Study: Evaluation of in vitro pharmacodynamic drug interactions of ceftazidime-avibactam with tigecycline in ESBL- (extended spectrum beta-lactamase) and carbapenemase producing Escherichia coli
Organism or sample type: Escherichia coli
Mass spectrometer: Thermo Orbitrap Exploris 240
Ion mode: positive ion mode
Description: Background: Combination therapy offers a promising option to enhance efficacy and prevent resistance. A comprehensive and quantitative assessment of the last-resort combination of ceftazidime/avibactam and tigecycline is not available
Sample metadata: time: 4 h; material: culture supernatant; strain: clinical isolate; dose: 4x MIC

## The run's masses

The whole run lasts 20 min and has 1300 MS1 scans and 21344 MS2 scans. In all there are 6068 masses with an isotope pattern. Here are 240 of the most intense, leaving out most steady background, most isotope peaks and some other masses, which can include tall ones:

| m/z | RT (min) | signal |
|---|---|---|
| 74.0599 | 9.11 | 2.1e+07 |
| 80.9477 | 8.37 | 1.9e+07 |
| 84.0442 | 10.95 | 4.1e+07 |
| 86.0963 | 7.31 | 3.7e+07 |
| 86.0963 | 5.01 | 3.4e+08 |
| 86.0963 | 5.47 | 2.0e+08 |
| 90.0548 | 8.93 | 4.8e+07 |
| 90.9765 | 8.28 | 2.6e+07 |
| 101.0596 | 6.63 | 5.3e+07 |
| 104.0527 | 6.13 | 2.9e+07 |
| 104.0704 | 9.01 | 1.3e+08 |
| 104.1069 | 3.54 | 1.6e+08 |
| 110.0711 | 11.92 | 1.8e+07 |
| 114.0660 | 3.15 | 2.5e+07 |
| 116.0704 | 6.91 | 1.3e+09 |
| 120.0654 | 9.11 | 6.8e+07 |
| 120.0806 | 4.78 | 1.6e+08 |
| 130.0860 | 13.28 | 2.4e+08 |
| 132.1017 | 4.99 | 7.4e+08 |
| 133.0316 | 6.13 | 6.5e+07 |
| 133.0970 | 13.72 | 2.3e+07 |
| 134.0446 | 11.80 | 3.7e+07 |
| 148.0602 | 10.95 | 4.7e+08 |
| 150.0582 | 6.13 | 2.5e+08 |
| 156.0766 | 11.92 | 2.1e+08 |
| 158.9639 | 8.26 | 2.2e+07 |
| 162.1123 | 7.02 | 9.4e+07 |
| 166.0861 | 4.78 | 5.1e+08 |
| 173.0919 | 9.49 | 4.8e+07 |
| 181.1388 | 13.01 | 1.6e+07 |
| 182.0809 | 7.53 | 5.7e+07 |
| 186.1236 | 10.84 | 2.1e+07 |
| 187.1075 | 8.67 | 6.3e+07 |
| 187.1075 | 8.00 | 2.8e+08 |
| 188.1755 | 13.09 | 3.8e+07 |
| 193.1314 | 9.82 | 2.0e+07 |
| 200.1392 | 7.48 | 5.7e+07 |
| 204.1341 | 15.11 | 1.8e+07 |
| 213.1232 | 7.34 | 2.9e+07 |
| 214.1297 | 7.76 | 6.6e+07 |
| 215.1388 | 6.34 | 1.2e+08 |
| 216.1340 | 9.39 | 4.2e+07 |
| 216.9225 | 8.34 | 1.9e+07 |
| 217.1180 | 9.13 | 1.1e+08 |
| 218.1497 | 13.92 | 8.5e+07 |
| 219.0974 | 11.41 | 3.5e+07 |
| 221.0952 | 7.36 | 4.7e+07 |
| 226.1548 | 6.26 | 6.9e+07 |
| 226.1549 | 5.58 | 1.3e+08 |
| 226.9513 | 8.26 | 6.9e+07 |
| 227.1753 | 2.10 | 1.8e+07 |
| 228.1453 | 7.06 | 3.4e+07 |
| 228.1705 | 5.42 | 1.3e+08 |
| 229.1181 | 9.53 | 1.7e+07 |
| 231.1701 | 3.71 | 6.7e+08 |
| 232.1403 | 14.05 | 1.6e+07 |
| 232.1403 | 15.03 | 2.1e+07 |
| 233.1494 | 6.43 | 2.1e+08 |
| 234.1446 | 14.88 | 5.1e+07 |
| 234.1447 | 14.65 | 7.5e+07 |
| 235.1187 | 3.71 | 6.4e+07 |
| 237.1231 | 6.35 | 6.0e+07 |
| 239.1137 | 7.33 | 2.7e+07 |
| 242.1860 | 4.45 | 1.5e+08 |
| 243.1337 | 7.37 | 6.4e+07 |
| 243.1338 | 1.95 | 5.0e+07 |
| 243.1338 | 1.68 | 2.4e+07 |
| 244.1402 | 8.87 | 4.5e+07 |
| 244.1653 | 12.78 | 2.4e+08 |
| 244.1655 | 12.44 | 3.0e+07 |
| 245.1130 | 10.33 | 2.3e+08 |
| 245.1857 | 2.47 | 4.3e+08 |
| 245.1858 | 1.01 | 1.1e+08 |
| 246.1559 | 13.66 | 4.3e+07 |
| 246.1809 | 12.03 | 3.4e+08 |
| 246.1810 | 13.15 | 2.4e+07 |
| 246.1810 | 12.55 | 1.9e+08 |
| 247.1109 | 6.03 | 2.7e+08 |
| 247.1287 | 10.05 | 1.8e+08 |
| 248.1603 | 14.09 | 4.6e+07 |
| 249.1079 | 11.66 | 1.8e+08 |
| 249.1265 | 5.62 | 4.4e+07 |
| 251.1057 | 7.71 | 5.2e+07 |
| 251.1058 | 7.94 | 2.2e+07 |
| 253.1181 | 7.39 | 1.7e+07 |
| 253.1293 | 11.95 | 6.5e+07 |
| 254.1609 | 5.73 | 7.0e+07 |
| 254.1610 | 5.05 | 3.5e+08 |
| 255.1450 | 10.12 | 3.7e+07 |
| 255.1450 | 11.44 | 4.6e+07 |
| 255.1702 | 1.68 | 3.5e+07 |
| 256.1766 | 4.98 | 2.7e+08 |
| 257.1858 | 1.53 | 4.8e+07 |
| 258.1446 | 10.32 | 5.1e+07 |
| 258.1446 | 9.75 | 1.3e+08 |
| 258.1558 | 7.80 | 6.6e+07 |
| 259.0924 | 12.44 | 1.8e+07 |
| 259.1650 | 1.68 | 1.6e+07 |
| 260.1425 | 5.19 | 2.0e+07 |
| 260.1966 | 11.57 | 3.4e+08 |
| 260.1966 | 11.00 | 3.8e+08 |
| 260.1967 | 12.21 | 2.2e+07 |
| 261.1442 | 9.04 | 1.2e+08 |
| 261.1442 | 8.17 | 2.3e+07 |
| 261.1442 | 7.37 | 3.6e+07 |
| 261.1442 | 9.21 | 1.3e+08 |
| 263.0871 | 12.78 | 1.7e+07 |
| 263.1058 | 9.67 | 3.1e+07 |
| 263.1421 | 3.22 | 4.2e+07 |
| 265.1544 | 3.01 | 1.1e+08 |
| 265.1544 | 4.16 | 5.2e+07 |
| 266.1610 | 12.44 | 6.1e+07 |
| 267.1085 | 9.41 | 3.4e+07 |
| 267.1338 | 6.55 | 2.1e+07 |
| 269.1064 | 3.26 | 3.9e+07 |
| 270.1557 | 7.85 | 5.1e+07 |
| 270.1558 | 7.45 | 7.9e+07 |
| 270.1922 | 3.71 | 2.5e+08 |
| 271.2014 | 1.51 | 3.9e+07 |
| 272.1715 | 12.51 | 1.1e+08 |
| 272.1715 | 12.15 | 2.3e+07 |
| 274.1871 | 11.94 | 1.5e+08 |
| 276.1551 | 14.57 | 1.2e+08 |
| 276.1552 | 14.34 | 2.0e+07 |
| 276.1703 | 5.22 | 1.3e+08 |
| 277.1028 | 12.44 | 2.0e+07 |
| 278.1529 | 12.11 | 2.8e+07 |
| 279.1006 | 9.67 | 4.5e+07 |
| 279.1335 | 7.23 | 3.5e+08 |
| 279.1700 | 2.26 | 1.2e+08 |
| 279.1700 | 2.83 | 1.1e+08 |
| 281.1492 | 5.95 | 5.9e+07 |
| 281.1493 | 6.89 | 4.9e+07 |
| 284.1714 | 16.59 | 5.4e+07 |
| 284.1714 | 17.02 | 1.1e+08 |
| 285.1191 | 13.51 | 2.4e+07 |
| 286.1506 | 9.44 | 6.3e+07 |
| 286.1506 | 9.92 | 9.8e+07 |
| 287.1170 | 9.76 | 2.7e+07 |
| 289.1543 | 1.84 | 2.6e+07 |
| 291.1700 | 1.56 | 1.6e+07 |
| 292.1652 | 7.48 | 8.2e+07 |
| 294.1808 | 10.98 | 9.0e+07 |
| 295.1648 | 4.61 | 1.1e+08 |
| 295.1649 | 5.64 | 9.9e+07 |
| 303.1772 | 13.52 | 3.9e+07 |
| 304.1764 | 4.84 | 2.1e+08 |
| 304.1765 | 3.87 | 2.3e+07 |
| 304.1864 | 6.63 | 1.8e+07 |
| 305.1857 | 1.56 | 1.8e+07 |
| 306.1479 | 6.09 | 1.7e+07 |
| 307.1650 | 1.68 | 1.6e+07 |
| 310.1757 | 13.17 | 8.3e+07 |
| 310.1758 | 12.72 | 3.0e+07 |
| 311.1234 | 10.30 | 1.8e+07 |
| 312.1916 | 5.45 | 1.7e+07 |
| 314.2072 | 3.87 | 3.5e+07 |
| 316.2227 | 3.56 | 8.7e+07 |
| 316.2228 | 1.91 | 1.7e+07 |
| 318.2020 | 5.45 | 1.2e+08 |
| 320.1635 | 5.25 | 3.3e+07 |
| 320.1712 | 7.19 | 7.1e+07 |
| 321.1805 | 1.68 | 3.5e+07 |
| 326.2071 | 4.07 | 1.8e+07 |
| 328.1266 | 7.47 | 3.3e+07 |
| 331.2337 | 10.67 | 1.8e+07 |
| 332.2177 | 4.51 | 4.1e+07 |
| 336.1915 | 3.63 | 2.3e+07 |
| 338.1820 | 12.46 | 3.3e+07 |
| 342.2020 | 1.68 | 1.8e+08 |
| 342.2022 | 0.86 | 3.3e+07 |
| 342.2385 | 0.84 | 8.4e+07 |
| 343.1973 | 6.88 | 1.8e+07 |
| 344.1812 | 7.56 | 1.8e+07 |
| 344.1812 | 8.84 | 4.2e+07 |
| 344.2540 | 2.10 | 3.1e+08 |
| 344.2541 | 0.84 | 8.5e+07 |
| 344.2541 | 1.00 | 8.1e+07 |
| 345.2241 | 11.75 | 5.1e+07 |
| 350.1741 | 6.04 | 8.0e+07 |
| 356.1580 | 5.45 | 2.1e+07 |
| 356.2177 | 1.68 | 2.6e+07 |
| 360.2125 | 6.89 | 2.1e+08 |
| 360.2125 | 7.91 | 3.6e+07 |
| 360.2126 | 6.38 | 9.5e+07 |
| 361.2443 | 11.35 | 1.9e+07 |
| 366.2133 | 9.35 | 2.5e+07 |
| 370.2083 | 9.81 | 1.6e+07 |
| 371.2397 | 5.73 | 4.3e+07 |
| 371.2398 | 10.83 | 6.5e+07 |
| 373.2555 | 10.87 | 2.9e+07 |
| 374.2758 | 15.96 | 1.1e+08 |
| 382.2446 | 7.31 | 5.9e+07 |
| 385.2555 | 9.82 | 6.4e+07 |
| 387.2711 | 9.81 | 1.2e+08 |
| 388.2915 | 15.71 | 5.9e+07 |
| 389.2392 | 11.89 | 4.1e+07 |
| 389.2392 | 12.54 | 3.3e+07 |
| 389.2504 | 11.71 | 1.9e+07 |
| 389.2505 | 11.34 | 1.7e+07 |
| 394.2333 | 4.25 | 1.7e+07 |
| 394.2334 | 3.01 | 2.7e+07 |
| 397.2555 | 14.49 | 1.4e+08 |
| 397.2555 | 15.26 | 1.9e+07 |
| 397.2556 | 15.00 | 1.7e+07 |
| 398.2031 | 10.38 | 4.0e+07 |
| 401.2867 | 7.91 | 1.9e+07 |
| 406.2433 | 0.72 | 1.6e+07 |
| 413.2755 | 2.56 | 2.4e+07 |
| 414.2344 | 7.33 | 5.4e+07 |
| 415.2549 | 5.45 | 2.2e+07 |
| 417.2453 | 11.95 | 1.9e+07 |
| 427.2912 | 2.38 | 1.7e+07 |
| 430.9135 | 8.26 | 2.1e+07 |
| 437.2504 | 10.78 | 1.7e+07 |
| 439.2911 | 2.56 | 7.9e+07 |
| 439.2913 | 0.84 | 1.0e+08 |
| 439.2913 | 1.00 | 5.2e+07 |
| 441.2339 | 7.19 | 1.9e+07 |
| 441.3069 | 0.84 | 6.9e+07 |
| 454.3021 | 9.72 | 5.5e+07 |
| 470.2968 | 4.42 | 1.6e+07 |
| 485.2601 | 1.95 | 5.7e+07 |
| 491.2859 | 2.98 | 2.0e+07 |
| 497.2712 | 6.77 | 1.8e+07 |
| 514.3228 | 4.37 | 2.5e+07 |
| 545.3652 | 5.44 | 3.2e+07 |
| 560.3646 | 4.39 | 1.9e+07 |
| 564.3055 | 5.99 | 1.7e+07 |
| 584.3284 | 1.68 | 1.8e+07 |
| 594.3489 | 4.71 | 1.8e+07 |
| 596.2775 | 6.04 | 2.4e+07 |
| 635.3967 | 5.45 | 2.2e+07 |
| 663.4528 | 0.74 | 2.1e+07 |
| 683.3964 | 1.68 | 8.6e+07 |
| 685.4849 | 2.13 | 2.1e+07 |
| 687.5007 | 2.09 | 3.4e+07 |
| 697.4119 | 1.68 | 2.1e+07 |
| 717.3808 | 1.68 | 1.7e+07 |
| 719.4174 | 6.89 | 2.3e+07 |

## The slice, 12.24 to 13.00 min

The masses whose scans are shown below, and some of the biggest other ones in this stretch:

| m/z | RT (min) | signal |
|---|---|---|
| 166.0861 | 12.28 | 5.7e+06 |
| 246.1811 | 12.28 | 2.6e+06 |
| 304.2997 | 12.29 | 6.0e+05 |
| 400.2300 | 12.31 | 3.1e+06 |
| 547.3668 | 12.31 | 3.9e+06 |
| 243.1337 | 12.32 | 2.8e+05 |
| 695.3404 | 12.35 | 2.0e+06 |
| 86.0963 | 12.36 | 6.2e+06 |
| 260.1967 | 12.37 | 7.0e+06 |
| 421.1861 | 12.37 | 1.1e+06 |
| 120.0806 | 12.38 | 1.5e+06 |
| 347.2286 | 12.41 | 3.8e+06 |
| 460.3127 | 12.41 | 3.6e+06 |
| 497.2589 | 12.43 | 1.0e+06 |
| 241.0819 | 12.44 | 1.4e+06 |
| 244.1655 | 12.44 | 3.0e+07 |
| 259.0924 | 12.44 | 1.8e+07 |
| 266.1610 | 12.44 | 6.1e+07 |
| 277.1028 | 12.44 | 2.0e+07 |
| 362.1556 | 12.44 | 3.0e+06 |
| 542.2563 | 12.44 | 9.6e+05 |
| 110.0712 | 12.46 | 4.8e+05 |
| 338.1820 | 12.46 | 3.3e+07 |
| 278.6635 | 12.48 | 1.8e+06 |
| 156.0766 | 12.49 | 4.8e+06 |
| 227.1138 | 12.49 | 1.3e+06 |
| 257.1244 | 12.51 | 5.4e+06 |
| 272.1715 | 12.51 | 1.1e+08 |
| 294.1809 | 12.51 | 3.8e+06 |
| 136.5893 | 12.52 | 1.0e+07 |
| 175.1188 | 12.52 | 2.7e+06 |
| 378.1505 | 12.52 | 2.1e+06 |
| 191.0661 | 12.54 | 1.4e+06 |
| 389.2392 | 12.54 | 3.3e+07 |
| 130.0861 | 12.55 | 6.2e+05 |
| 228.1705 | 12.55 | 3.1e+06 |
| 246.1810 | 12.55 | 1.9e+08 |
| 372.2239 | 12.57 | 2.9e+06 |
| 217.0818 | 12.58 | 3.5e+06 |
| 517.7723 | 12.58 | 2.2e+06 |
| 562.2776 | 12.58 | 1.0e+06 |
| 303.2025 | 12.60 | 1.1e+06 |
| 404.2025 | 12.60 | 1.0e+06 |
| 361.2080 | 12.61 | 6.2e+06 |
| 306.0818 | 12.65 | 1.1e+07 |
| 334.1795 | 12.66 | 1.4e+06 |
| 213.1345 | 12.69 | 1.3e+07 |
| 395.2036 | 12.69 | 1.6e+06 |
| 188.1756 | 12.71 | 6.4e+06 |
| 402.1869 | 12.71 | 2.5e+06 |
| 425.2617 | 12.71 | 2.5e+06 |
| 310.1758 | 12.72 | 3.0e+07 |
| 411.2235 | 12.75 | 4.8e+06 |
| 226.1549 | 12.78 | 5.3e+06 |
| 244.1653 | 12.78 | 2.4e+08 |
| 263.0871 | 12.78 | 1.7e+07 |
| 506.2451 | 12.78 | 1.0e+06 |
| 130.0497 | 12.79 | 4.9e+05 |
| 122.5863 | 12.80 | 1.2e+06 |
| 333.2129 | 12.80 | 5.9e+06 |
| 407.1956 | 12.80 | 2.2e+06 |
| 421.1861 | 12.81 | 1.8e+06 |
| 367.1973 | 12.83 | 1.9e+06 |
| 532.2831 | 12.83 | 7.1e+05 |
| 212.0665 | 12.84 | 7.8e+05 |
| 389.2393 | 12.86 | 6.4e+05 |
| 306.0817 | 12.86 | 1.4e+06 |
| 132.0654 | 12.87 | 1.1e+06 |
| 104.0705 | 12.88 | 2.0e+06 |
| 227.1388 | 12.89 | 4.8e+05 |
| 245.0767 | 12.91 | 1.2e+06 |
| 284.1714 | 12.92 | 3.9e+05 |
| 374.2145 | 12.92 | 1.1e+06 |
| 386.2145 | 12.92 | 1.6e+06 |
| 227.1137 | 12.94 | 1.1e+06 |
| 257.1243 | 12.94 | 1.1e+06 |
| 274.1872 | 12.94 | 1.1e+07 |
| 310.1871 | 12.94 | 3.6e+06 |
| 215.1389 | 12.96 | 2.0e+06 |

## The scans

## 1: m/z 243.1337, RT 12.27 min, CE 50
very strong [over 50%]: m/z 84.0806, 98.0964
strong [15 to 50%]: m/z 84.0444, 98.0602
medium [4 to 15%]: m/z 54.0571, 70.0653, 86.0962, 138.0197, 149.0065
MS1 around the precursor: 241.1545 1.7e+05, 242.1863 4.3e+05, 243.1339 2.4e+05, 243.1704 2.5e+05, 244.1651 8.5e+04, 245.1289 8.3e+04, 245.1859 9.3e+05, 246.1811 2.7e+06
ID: The ion is C11H19N2O4+.
Fragment ions:
- 70.0653: C4H8N+
- 84.0444: C4H6NO+
- 84.0806: C5H10N+
- 86.0962: C5H12N+
- 98.0602: C5H8NO+
- 98.0964: C6H12N+

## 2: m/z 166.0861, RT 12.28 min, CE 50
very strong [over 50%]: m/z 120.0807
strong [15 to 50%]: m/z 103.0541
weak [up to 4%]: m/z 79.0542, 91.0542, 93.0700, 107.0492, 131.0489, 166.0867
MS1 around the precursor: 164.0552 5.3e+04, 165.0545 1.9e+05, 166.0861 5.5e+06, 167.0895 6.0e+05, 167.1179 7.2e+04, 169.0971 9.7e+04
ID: Level 2: Phenylalanine | C9H11NO2 | [M+H]+ | NC(Cc1ccccc1)C(=O)O A positional isomer or stereoisomer could give the same spectrum. Compound class: Carboxylic acids and derivatives.
Fragment ions:
- 79.0542: C6H7+ (C3H5NO2 lost)
- 91.0542: C7H7+ (C2H5NO2 lost)
- 93.0700: C7H9+ (C2H3NO2 lost)
- 103.0541: C8H7+ (CH5NO2 lost)
- 107.0492: C7H7O+ (C2H5NO lost)
- 120.0807: C8H10N+ (CH2O2 lost)
- 131.0489: C9H7O+ (H2O + NH3 lost)
- 166.0867: C9H12NO2+ (precursor)

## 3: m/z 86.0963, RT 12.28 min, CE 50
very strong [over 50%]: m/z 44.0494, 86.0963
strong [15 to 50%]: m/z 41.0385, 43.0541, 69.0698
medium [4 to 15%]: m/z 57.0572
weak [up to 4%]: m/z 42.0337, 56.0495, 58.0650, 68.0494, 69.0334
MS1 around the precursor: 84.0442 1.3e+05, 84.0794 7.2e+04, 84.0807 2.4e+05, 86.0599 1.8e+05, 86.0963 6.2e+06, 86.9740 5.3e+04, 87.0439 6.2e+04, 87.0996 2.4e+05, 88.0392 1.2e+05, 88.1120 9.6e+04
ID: The ion is C5H12N+. May be an in-source fragment.
Fragment ions:
- 41.0385: C3H5+ (C2H7N lost)
- 42.0337: C2H4N+ (C3H8 lost)
- 43.0541: C3H7+ (C2H5N lost)
- 44.0494: C2H6N+ (C3H6 lost)
- 69.0698: C5H9+ (NH3 lost)
- 86.0963: C5H12N+ (precursor)

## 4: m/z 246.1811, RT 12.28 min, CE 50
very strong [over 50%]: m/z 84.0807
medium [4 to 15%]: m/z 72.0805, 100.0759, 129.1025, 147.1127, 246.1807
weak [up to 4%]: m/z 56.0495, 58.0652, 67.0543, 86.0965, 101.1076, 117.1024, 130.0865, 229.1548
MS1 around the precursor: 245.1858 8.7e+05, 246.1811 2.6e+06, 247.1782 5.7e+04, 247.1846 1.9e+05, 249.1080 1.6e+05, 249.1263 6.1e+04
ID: C11H24N3O3+; most likely C11H23N3O3 as [M+H]+. No structure assigned. Class: Carboxylic acids and derivatives.
Fragment ions:
- 72.0805: C4H10N+
- 84.0807: C5H10N+
- 100.0759: C5H10NO+
- 129.1025: C6H13N2O+
- 147.1127: C6H15N2O2+ (C5H9NO lost)
- 246.1807: C11H24N3O3+ (precursor)

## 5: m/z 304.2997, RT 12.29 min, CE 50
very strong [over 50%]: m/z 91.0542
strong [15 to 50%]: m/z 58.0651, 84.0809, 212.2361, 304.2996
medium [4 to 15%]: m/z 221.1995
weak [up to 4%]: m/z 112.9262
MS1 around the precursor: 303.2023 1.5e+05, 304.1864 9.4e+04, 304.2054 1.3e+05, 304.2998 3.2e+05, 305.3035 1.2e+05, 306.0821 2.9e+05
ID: [M]+ of C21H38N: Benzododecinium, CCCCCCCCCCCC[N+](C)(C)Cc1ccccc1, or an isomer much like it. Class: Benzene and substituted derivatives.
Fragment ions:
- 58.0651: C3H8N+
- 84.0809: C5H10N+
- 91.0542: C7H7+
- 304.2996: C21H38N+ (precursor)

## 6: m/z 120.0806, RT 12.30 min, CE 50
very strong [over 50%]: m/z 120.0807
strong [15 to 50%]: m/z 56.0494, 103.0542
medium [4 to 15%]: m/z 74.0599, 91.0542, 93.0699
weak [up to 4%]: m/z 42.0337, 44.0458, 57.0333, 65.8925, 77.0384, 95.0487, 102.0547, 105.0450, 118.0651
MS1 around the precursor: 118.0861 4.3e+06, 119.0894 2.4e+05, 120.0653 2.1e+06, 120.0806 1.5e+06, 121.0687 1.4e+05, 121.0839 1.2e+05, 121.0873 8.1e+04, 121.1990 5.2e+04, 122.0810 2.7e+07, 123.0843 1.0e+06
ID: The ion is C8H10N+. May be an in-source fragment.
Fragment ions:
- 56.0494: C3H6N+ (C5H4 lost)
- 77.0384: C6H5+ (C2H5N lost)
- 91.0542: C7H7+ (CH3N lost)
- 93.0699: C7H9+ (HCN lost)
- 103.0542: C8H7+ (NH3 lost)
- 120.0807: C8H10N+ (precursor)

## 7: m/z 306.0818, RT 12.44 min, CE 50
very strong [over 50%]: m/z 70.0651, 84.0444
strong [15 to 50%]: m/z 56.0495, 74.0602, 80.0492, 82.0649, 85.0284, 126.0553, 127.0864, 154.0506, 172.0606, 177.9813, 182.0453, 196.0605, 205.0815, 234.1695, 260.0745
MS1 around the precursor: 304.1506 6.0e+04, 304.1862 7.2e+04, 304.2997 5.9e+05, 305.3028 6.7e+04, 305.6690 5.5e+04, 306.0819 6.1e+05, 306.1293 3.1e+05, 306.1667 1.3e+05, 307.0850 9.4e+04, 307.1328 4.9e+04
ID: The ion is C11H16NO9+. Class: Carboxylic acids and derivatives.
Ranked candidates for C11H15NO9 [M+H]+:
- CC(=O)N(C(CCC(=O)O)C(=O)O)C(CC(=O)O)C(=O)O (in silico) (0.08)
- O=C(O)CCC(NC(CCC(=O)C(=O)O)C(=O)O)C(=O)O (in silico) (0.05)
- something else (0.87)
Fragment ions:
- 56.0495: C3H6N+
- 70.0651: C4H8N+
- 74.0602: C3H8NO+
- 80.0492: C5H6N+
- 82.0649: C5H8N+
- 84.0444: C4H6NO+
- 85.0284: C4H5O2+
- 126.0553: C6H8NO2+
- 154.0506: C7H8NO3+
- 172.0606: C7H10NO4+
- 182.0453: C8H8NO4+
- 196.0605: C9H10NO4+

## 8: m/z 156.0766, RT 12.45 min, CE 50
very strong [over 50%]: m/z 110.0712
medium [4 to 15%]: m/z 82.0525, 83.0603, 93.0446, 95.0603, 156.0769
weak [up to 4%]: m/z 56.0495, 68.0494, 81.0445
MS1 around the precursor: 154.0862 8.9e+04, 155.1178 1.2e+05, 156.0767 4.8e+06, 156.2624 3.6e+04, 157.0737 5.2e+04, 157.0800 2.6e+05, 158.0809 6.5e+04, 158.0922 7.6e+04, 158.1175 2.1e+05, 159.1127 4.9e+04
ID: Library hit: histidine; C6H9N3O2; [M+H]+; NC(Cc1cnc[nH]1)C(=O)O. Belongs to Organic acids and derivatives > Carboxylic acids and derivatives.
Fragment ions:
- 56.0495: C3H6N+
- 68.0494: C4H6N+ (C2H4N2O2 lost)
- 81.0445: C4H5N2+ (piece *Cc1cnc[nH]1)
- 83.0603: C4H7N2+ (piece *Cc1cnc[nH]1)
- 93.0446: C5H5N2+ (CH5NO2 lost)
- 95.0603: C5H7N2+ (CH3NO2 lost)
- 110.0712: C5H8N3+ histidine immonium
- 156.0769: C6H10N3O2+ (precursor)

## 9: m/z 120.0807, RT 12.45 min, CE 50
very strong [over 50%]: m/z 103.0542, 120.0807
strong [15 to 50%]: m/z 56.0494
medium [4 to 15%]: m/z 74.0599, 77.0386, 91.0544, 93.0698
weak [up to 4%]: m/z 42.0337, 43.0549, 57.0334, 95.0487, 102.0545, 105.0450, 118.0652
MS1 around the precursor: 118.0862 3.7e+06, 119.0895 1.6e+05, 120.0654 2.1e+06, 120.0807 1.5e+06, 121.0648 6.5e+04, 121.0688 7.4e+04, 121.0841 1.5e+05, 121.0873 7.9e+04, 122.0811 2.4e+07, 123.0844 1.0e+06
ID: The ion is C8H10N+. May be an in-source fragment.
Fragment ions:
- 56.0494: C3H6N+ (C5H4 lost)
- 77.0386: C6H5+ (C2H5N lost)
- 91.0544: C7H7+ (CH3N lost)
- 93.0698: C7H9+ (HCN lost)
- 103.0542: C8H7+ (NH3 lost)
- 120.0807: C8H10N+ (precursor)

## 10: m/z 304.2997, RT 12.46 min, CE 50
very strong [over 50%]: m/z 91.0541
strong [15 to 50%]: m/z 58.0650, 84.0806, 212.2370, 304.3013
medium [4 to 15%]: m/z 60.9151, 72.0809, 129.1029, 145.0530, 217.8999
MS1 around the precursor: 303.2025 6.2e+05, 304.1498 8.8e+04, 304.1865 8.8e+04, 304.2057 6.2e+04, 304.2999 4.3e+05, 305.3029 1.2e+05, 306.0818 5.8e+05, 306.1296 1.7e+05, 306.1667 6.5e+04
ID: The ion is C21H38N+. Class: Benzene and substituted derivatives.
Fragment ions:
- 58.0650: C3H8N+
- 72.0809: C4H10N+
- 84.0806: C5H10N+
- 91.0541: C7H7+
- 212.2370: C14H30N+ (C7H8 lost)
- 304.3013: C21H38N+ (precursor)

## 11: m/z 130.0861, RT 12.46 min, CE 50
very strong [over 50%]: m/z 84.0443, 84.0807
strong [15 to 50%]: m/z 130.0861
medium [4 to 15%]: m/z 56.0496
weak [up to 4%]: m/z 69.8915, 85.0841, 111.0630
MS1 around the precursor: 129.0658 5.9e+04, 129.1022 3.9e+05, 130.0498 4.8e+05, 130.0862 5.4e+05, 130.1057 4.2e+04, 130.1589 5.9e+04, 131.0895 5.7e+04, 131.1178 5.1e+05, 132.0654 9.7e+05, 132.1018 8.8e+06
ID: The ion is C6H12NO2+. Class: Carboxylic acids and derivatives. May be an in-source fragment.
Fragment ions:
- 56.0496: C3H6N+ (C3H6O2 lost)
- 84.0443: C4H6NO+ (C2H6O lost)
- 84.0807: C5H10N+ (CH2O2 lost)
- 130.0861: C6H12NO2+ (precursor)

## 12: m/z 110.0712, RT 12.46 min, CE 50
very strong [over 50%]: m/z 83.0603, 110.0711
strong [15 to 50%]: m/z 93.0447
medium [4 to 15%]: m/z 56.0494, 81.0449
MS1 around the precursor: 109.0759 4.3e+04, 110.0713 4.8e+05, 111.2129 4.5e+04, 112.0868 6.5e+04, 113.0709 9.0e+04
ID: The ion is C5H8N3+. May be an in-source fragment.
Fragment ions:
- 56.0494: C3H6N+ (C2H2N2 lost)
- 81.0449: C4H5N2+ (CH3N lost)
- 83.0603: C4H7N2+ (HCN lost)
- 93.0447: C5H5N2+ (NH3 lost)
- 110.0711: C5H8N3+ (precursor)

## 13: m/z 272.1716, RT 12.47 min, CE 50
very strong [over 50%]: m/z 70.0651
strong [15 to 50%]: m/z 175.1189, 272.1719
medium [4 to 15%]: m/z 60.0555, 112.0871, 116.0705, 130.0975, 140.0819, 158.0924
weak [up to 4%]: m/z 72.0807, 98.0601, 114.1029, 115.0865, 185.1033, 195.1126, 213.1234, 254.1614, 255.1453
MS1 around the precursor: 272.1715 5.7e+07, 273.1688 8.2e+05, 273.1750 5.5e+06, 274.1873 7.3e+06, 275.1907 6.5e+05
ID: C11H22N5O3+; most likely C11H21N5O3 as [M+H]+. No structure assigned. Class: Carboxylic acids and derivatives.
Ranked candidates for C11H21N5O3 [M+H]+:
- NC(N)=NCCCC(N)C(=O)N1CCCC1C(=O)O (0.40)
- Prolylarginine, N=C(N)NCCCC(NC(=O)C1CCCN1)C(=O)O (0.07)
- something else (0.53)
Fragment ions:
- 70.0651: C4H8N+
- 112.0871: C5H10N3+
- 116.0705: C5H10NO2+
- 130.0975: C5H12N3O+
- 140.0819: C6H10N3O+
- 158.0924: C6H12N3O2+
- 175.1189: C6H15N4O2+ (C5H7NO lost)
- 272.1719: C11H22N5O3+ (precursor)

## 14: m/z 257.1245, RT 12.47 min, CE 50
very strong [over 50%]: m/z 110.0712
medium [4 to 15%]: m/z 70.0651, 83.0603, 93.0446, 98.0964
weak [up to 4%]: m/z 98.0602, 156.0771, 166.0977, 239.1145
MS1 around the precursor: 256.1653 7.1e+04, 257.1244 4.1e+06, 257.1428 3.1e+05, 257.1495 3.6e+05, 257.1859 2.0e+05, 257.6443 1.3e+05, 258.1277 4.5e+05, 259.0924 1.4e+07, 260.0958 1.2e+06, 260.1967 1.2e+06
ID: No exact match. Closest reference: histidyl-dl-valine, CC(C)C(NC(=O)C(N)Cc1c[nH]cn1)C(=O)O ([M+H]+ 255.1452), shifted by +1.9793 (+O -CH2). That gives C10H16N4O4 ([M+H]+). Treat the relationship as a lead only.
Fragment ions:
- 70.0651: C4H8N+
- 83.0603: C4H7N2+
- 93.0446: C5H5N2+
- 98.0602: C5H8NO+
- 110.0712: C5H8N3+
- 156.0771: C6H10N3O2+
- 166.0977: C8H12N3O+ (C2H5NO3 lost)
- 239.1145: C10H15N4O3+ (H2O lost)

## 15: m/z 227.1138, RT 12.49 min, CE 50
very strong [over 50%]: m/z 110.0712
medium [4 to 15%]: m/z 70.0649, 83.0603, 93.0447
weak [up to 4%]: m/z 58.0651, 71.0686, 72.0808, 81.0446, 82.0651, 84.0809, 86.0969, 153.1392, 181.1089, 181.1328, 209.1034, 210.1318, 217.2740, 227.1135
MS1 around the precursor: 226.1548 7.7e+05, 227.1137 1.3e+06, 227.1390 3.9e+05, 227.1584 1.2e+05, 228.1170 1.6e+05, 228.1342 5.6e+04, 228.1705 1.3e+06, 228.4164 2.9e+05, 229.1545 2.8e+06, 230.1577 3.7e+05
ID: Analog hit: Histidinyl-Isoleucine | CCC(C)C(NC(=O)C(N)Cc1c[nH]cn1)C(=O)O | [M+H]+ | delta -42.0470 | -C3H6. So [M+H]+ of C9H14N4O3. Treat the relationship as a lead only.
Fragment ions:
- 70.0649: C4H8N+
- 72.0808: C4H10N+
- 83.0603: C4H7N2+
- 84.0809: C5H10N+
- 86.0969: C5H12N+
- 93.0447: C5H5N2+
- 110.0712: C5H8N3+
- 181.1089: C8H13N4O+ (CH2O2 lost)
- 209.1034: C9H13N4O2+ (H2O lost)
- 227.1135: C9H15N4O3+ (precursor)

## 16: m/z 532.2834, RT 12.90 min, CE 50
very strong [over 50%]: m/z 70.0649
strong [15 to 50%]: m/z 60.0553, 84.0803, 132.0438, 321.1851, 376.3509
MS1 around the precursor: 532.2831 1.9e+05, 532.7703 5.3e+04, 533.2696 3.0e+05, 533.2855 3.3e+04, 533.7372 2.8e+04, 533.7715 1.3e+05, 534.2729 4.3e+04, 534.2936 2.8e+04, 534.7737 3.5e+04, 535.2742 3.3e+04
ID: C20H38N9O8+; most likely C20H37N9O8 as [M+H]+. No structure assigned. This scan alone may not settle the call.
Fragment ions:
- 70.0649: C4H8N+
- 84.0803: C5H10N+
- 132.0438: C8H6NO+

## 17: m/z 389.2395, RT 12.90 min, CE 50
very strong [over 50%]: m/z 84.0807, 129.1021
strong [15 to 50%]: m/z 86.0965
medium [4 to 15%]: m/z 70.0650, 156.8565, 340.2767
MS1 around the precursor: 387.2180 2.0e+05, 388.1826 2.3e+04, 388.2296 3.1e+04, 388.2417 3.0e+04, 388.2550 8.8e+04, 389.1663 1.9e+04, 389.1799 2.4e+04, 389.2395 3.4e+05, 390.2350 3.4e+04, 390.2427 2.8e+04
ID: Tentatively Lys-Ile-Glu, CCC(C)C(NC(=O)C(N)CCCCN)C(=O)NC(CCC(=O)O)C(=O)O or a related isomer (C17H32N4O6, [M+H]+). Class: Polypeptides.
Ranked candidates for C17H32N4O6 [M+H]+:
- Lys-Ile-Glu, CCC(C)C(NC(=O)C(N)CCCCN)C(=O)NC(CCC(=O)O)C(=O)O (0.30)
- Lys-Leu-Glu, CC(C)CC(NC(=O)C(N)CCCCN)C(=O)NC(CCC(=O)O)C(=O)O (0.11)
- something else (0.59)
Fragment ions:
- 70.0650: C4H8N+
- 84.0807: C5H10N+
- 86.0965: C5H12N+
- 129.1021: C6H13N2O+

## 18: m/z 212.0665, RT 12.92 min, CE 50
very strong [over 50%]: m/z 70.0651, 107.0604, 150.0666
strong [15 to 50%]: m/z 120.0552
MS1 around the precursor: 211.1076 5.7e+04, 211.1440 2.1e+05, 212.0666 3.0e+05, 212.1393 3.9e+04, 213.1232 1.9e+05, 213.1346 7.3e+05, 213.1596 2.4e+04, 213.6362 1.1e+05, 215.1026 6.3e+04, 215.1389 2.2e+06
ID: C8H10N3O4+; most likely C8H9N3O4 as [M+H]+. No structure assigned.
Ranked candidates for C8H9N3O4 [M+H]+:
- Nicorandil, O=C(NCCO[N+](=O)[O-])c1cccnc1 (0.34)
- something else (0.66)
Fragment ions:
- 70.0651: C4H8N+
- 107.0604: C6H7N2+
- 120.0552: C6H6N3+ (C2H4O4 lost)
- 150.0666: C7H8N3O+ (CH2O3 lost)

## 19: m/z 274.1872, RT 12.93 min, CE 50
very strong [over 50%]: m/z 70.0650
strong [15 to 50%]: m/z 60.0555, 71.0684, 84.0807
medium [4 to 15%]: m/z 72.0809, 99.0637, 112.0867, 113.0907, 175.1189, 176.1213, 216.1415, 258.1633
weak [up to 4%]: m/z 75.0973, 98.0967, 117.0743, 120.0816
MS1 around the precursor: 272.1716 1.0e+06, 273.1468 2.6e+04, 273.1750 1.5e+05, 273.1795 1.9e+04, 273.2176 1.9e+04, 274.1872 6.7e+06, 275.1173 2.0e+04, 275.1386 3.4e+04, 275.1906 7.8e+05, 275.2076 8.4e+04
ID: C11H24N5O3+; most likely C11H23N5O3 as [M+H]+. No structure assigned. Class: Carboxylic acids and derivatives.
Fragment ions:
- 70.0650: C4H8N+
- 72.0809: C4H10N+
- 84.0807: C5H10N+
- 112.0867: C5H10N3+
- 175.1189: C6H15N4O2+ (C5H9NO lost)

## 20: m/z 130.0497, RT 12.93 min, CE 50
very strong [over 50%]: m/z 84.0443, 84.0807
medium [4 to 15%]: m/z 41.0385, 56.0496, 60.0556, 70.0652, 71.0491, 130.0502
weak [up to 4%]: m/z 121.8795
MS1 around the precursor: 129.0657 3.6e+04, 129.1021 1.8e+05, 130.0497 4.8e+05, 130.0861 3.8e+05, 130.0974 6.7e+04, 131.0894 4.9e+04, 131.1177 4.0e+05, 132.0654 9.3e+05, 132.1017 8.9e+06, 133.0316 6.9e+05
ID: The ion is C5H8NO3+. May be an in-source fragment.

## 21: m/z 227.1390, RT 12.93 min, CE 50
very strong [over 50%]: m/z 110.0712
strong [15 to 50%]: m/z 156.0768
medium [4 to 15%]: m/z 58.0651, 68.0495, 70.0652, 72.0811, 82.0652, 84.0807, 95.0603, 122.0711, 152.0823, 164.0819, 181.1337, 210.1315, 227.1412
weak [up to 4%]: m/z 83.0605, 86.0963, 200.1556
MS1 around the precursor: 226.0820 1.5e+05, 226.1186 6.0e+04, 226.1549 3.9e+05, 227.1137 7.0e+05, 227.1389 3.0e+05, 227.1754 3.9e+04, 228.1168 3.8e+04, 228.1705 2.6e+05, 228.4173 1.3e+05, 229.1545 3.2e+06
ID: C11H19N2O3+; most likely C11H18N2O3 as [M+H]+. No structure assigned. The spectrum may be mixed.

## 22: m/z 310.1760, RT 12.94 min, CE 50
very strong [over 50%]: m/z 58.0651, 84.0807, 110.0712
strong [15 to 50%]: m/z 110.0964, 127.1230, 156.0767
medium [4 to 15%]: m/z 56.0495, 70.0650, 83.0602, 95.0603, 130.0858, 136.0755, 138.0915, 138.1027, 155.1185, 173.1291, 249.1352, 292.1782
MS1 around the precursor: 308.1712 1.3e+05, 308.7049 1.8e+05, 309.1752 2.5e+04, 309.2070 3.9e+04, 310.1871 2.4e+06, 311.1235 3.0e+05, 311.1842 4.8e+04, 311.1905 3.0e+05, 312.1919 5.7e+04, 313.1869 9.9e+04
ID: C15H24N3O4+; most likely C15H23N3O4 as [M+H]+. No structure assigned. The spectrum may be mixed.
Fragment ions:
- 56.0495: C3H6N+
- 58.0651: C3H8N+
- 70.0650: C4H8N+
- 83.0602: C4H7N2+
- 84.0807: C5H10N+
- 95.0603: C5H7N2+
- 110.0712: C5H8N3+
- 110.0964: C7H12N+
- 127.1230: C7H15N2+
- 130.0858: C6H12NO2+
- 136.0755: C8H10NO+
- 138.0915: C8H12NO+
- 138.1027: C7H12N3+
- 155.1185: C8H15N2O+
- 156.0767: C6H10N3O2+
- 173.1291: C8H17N2O2+

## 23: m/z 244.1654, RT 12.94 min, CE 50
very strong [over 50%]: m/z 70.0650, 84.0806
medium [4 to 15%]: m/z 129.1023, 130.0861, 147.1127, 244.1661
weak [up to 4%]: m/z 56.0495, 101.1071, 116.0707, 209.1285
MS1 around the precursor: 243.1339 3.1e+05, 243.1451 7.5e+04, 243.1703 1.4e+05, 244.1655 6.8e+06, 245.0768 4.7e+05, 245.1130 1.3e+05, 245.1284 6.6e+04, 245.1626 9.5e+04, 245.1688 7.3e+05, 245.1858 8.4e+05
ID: Tentatively Lysylproline, NCCCCC(N)C(=O)N1CCCC1C(=O)O or a related isomer (C11H21N3O3, [M+H]+). Class: Carboxylic acids and derivatives.
Ranked candidates for C11H21N3O3 [M+H]+:
- Lysylproline, NCCCCC(N)C(=O)N1CCCC1C(=O)O (0.17)
- prolyllysine, NCCCCC(NC(=O)C1CCCN1)C(=O)O (0.14)
- something else (0.69)
Fragment ions:
- 70.0650: C4H8N+
- 84.0806: C5H10N+
- 129.1023: C6H13N2O+
- 130.0861: C6H12NO2+
- 147.1127: C6H15N2O2+ (C5H7NO lost)
- 244.1661: C11H22N3O3+ (precursor)

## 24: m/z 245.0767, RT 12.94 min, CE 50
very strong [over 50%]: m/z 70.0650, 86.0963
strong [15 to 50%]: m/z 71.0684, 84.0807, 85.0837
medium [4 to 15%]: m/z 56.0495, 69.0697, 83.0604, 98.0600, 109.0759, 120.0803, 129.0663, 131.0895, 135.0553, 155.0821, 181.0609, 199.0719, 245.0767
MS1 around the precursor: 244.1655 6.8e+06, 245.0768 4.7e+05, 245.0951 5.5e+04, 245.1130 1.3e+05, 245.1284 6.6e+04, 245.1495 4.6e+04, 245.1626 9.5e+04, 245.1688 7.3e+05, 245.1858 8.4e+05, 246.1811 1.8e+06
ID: C9H13N2O6+; most likely C9H12N2O6 as [M+H]+. No structure assigned. Class: Carboxylic acids and derivatives. The spectrum may be mixed.
Fragment ions:
- 56.0495: C3H6N+
- 69.0697: C5H9+
- 70.0650: C4H8N+
- 83.0604: C4H7N2+
- 84.0807: C5H10N+
- 98.0600: C5H8NO+
- 109.0759: C6H9N2+
- 120.0803: C8H10N+
- 129.0663: C5H9N2O2+
- 135.0553: C7H7N2O+
- 155.0821: C7H11N2O2+ (C2H2O4 lost)
- 181.0609: C8H9N2O3+ (CH2O2 + H2O lost)
- 199.0719: C8H11N2O4+ (CH2O2 lost)
- 245.0767: C9H13N2O6+ (precursor)

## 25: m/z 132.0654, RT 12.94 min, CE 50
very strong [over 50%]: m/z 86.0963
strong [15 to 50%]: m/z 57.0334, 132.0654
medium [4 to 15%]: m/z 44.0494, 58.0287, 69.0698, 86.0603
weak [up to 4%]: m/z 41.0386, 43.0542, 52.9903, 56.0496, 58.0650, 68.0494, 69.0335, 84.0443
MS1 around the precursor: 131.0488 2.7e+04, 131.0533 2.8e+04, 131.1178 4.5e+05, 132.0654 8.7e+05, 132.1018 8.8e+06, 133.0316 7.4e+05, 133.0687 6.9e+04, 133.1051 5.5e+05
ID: The ion is C5H10NO3+. Much of the strong signal is not assigned to this ion. The spectrum may be mixed.

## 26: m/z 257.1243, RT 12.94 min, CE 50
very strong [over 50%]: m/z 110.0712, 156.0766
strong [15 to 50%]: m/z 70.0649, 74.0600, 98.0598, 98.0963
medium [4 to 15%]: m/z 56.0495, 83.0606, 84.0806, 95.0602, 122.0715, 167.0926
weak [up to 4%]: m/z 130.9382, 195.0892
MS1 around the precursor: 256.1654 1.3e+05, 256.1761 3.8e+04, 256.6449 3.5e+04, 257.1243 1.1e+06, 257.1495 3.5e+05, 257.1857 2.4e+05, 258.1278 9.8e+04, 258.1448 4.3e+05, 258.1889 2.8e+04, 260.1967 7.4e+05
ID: Likely Thr-His, CC(O)C(N)C(=O)NC(Cc1cnc[nH]1)C(=O)O or a close isomer (C10H16N4O4, [M+H]+). Class: Carboxylic acids and derivatives.
Fragment ions:
- 56.0495: C3H6N+
- 70.0649: C4H8N+
- 74.0600: C3H8NO+
- 83.0606: C4H7N2+
- 84.0806: C5H10N+
- 95.0602: C5H7N2+
- 98.0598: C5H8NO+
- 98.0963: C6H12N+
- 110.0712: C5H8N3+
- 122.0715: C6H8N3+
- 156.0766: C6H10N3O2+
- 167.0926: C7H11N4O+ (C3H6O3 lost)

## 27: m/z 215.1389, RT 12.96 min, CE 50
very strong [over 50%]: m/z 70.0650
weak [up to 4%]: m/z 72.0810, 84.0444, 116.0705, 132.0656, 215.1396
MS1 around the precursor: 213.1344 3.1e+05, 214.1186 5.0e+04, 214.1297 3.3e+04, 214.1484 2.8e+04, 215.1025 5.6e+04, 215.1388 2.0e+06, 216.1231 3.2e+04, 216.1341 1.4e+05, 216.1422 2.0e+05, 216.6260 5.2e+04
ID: Likely H-Pro-Val-OH, CC(C)C(NC(=O)C1CCCN1)C(=O)O or a close isomer (C10H18N2O3, [M+H]+). Class: Carboxylic acids and derivatives.
Fragment ions:
- 70.0650: C4H8N+
- 215.1396: C10H19N2O3+ (precursor)

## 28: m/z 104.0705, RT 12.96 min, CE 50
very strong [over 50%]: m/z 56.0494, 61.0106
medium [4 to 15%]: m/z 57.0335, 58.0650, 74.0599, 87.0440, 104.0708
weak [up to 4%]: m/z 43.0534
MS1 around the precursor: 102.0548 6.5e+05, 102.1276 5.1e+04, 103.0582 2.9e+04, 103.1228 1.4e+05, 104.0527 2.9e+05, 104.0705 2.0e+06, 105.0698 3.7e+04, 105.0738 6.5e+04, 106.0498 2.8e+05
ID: C4H10NO2+; most likely C4H9NO2 as [M+H]+. No structure assigned.
Ranked candidates for C4H9NO2 [M+H]+:
- (3-aminooxetan-3-yl)methanol, NC1(CO)COC1 (0.11)
- something else (0.89)
Fragment ions:
- 56.0494: C3H6N+ (CH4O2 lost)
- 57.0335: C3H5O+ (CH5NO lost)
- 58.0650: C3H8N+ (CH2O2 lost)
- 74.0599: C3H8NO+ (CH2O lost)
- 87.0440: C4H7O2+ (NH3 lost)
- 104.0708: C4H10NO2+ (precursor)

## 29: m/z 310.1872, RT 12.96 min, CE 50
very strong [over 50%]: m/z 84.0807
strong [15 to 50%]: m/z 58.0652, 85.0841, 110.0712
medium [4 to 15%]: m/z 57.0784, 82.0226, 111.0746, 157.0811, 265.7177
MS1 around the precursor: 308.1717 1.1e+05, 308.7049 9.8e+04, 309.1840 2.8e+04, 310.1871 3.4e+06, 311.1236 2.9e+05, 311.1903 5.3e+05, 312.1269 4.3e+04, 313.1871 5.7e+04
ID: Candidate ion formulas, none certain: C14H24N5O3+ 0.55. Top candidate: [M+H]+ of C14H23N5O3. If C14H24N5O3+: assigned ions: 110.0712 C5H8N3+, 84.0807 C5H10N+, 58.0652 C3H8N+. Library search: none.

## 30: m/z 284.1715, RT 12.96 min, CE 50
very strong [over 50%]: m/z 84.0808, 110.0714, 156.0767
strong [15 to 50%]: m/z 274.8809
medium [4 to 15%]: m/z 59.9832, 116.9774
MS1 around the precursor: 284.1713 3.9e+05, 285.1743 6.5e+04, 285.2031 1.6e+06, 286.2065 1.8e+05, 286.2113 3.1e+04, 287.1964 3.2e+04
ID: Likely lysylhistidine, NCCCCC(N)C(=O)NC(Cc1cnc[nH]1)C(=O)O or a close isomer (C12H21N5O3, [M+H]+). Class: Carboxylic acids and derivatives.
Fragment ions:
- 84.0808: C5H10N+
- 110.0714: C5H8N3+
- 156.0767: C6H10N3O2+

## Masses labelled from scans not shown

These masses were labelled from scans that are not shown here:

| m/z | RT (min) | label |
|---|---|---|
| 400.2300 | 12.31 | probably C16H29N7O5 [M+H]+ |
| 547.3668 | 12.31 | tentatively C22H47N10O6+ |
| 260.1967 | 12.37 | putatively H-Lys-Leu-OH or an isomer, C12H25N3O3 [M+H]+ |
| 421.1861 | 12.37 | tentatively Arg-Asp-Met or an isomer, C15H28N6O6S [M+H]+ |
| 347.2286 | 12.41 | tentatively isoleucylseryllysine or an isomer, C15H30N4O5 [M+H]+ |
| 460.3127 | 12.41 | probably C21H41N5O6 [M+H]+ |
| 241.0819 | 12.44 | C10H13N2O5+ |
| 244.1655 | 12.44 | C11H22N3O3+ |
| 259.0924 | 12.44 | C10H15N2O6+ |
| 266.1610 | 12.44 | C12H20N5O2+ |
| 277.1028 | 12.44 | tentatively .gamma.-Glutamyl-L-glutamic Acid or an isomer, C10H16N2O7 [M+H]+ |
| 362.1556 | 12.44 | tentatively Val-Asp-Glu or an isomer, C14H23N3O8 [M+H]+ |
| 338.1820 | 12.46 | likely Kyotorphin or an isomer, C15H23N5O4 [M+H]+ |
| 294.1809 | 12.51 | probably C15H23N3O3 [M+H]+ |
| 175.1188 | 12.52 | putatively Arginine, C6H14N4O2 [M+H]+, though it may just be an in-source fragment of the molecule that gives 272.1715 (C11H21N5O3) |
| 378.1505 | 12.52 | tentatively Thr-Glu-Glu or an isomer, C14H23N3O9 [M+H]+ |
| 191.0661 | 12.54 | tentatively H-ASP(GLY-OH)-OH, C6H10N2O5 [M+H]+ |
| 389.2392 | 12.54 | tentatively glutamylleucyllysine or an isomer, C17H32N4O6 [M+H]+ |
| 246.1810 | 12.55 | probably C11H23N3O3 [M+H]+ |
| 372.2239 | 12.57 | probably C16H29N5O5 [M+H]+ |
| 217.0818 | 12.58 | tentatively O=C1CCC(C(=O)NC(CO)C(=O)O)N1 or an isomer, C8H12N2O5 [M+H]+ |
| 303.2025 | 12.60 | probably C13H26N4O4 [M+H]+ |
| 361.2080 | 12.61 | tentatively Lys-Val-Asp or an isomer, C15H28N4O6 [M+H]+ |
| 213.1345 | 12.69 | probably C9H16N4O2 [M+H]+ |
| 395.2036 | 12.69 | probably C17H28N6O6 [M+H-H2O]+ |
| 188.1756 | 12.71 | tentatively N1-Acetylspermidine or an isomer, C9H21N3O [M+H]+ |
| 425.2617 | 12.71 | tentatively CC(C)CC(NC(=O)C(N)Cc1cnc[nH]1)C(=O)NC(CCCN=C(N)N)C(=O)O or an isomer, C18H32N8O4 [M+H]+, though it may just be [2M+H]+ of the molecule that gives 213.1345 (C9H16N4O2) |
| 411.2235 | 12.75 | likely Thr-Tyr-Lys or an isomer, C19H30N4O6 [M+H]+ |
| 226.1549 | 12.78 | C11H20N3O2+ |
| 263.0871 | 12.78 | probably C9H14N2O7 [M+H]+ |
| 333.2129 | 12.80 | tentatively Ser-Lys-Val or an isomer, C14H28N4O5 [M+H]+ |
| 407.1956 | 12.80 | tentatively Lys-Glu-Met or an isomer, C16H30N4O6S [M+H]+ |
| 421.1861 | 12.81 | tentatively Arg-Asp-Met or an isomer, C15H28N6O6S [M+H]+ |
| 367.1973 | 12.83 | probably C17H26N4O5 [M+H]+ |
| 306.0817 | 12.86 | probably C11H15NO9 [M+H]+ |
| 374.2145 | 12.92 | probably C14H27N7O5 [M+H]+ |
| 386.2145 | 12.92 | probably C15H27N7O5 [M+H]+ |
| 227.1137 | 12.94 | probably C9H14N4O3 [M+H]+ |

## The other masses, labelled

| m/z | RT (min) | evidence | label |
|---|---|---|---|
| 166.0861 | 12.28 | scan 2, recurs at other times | putatively Phenylalanine, C9H11NO2 [M+H]+ (perhaps background, or a peak's tail) |
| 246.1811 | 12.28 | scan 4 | probably C11H23N3O3 [M+H]+ |
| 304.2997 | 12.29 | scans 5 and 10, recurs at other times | Benzododecinium or an isomer, C21H38N [M]+, usually a lab contaminant (perhaps background, or a peak's tail) |
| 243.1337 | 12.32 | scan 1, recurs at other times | C11H19N2O4+ (perhaps background, or a peak's tail) |
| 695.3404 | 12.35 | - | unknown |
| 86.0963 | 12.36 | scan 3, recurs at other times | C5H12N+ (perhaps background, or a peak's tail) |
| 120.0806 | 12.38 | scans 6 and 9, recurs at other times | C8H10N+ (perhaps background, or a peak's tail) |
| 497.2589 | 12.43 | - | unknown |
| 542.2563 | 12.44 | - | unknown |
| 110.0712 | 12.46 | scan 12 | C5H8N3+ |
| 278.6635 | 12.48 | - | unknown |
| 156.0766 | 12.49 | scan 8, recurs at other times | putatively histidine, C6H9N3O2 [M+H]+ (perhaps background, or a peak's tail) |
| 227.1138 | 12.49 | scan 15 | probably C9H14N4O3 [M+H]+ |
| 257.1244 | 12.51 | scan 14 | probably C10H16N4O4 [M+H]+ |
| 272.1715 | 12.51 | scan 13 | probably C11H21N5O3 [M+H]+ |
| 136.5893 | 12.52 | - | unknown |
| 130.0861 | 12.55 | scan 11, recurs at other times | C6H12NO2+ (perhaps background, or a peak's tail) |
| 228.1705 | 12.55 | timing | probably [M+H-H2O]+ of the molecule that gives 246.1810 (C11H23N3O3) |
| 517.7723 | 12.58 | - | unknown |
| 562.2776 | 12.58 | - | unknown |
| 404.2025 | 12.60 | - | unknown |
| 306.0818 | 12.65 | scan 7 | C11H16NO9+ |
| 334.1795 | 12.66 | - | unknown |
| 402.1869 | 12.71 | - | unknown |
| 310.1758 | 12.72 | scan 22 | probably C15H23N3O4 [M+H]+ (the spectrum may be mixed) |
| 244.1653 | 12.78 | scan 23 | tentatively Lysylproline or an isomer, C11H21N3O3 [M+H]+ |
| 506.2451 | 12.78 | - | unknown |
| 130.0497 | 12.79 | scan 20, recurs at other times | probably C5H8NO3+ (perhaps background, or a peak's tail) |
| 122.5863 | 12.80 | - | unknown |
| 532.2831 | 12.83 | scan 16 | probably C20H37N9O8 [M+H]+ |
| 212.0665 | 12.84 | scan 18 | probably C8H9N3O4 [M+H]+ |
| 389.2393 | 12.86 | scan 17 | tentatively Lys-Ile-Glu or an isomer, C17H32N4O6 [M+H]+ |
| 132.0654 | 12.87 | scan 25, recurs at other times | probably C5H10NO3+ (the spectrum may be mixed) (perhaps background, or a peak's tail) |
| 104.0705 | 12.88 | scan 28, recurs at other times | probably C4H9NO2 [M+H]+ (perhaps background, or a peak's tail) |
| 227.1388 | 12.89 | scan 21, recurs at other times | probably C11H18N2O3 [M+H]+ (the spectrum may be mixed) (perhaps background, or a peak's tail) |
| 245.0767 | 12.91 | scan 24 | probably C9H12N2O6 [M+H]+ (the spectrum may be mixed) |
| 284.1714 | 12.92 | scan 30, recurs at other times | likely lysylhistidine or an isomer, C12H21N5O3 [M+H]+ (perhaps background, or a peak's tail) |
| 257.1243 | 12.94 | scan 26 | likely Thr-His or an isomer, C10H16N4O4 [M+H]+ |
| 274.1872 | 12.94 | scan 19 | probably C11H23N5O3 [M+H]+ |
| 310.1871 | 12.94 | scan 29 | unknown |
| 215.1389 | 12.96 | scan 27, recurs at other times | likely H-Pro-Val-OH or an isomer, C10H18N2O3 [M+H]+ (perhaps background, or a peak's tail) |

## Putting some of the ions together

- At 12.55 min, 2 masses probably come from one molecule, C11H23N3O3: 246.1810 [M+H]+ and 228.1705 [M+H-H2O]+.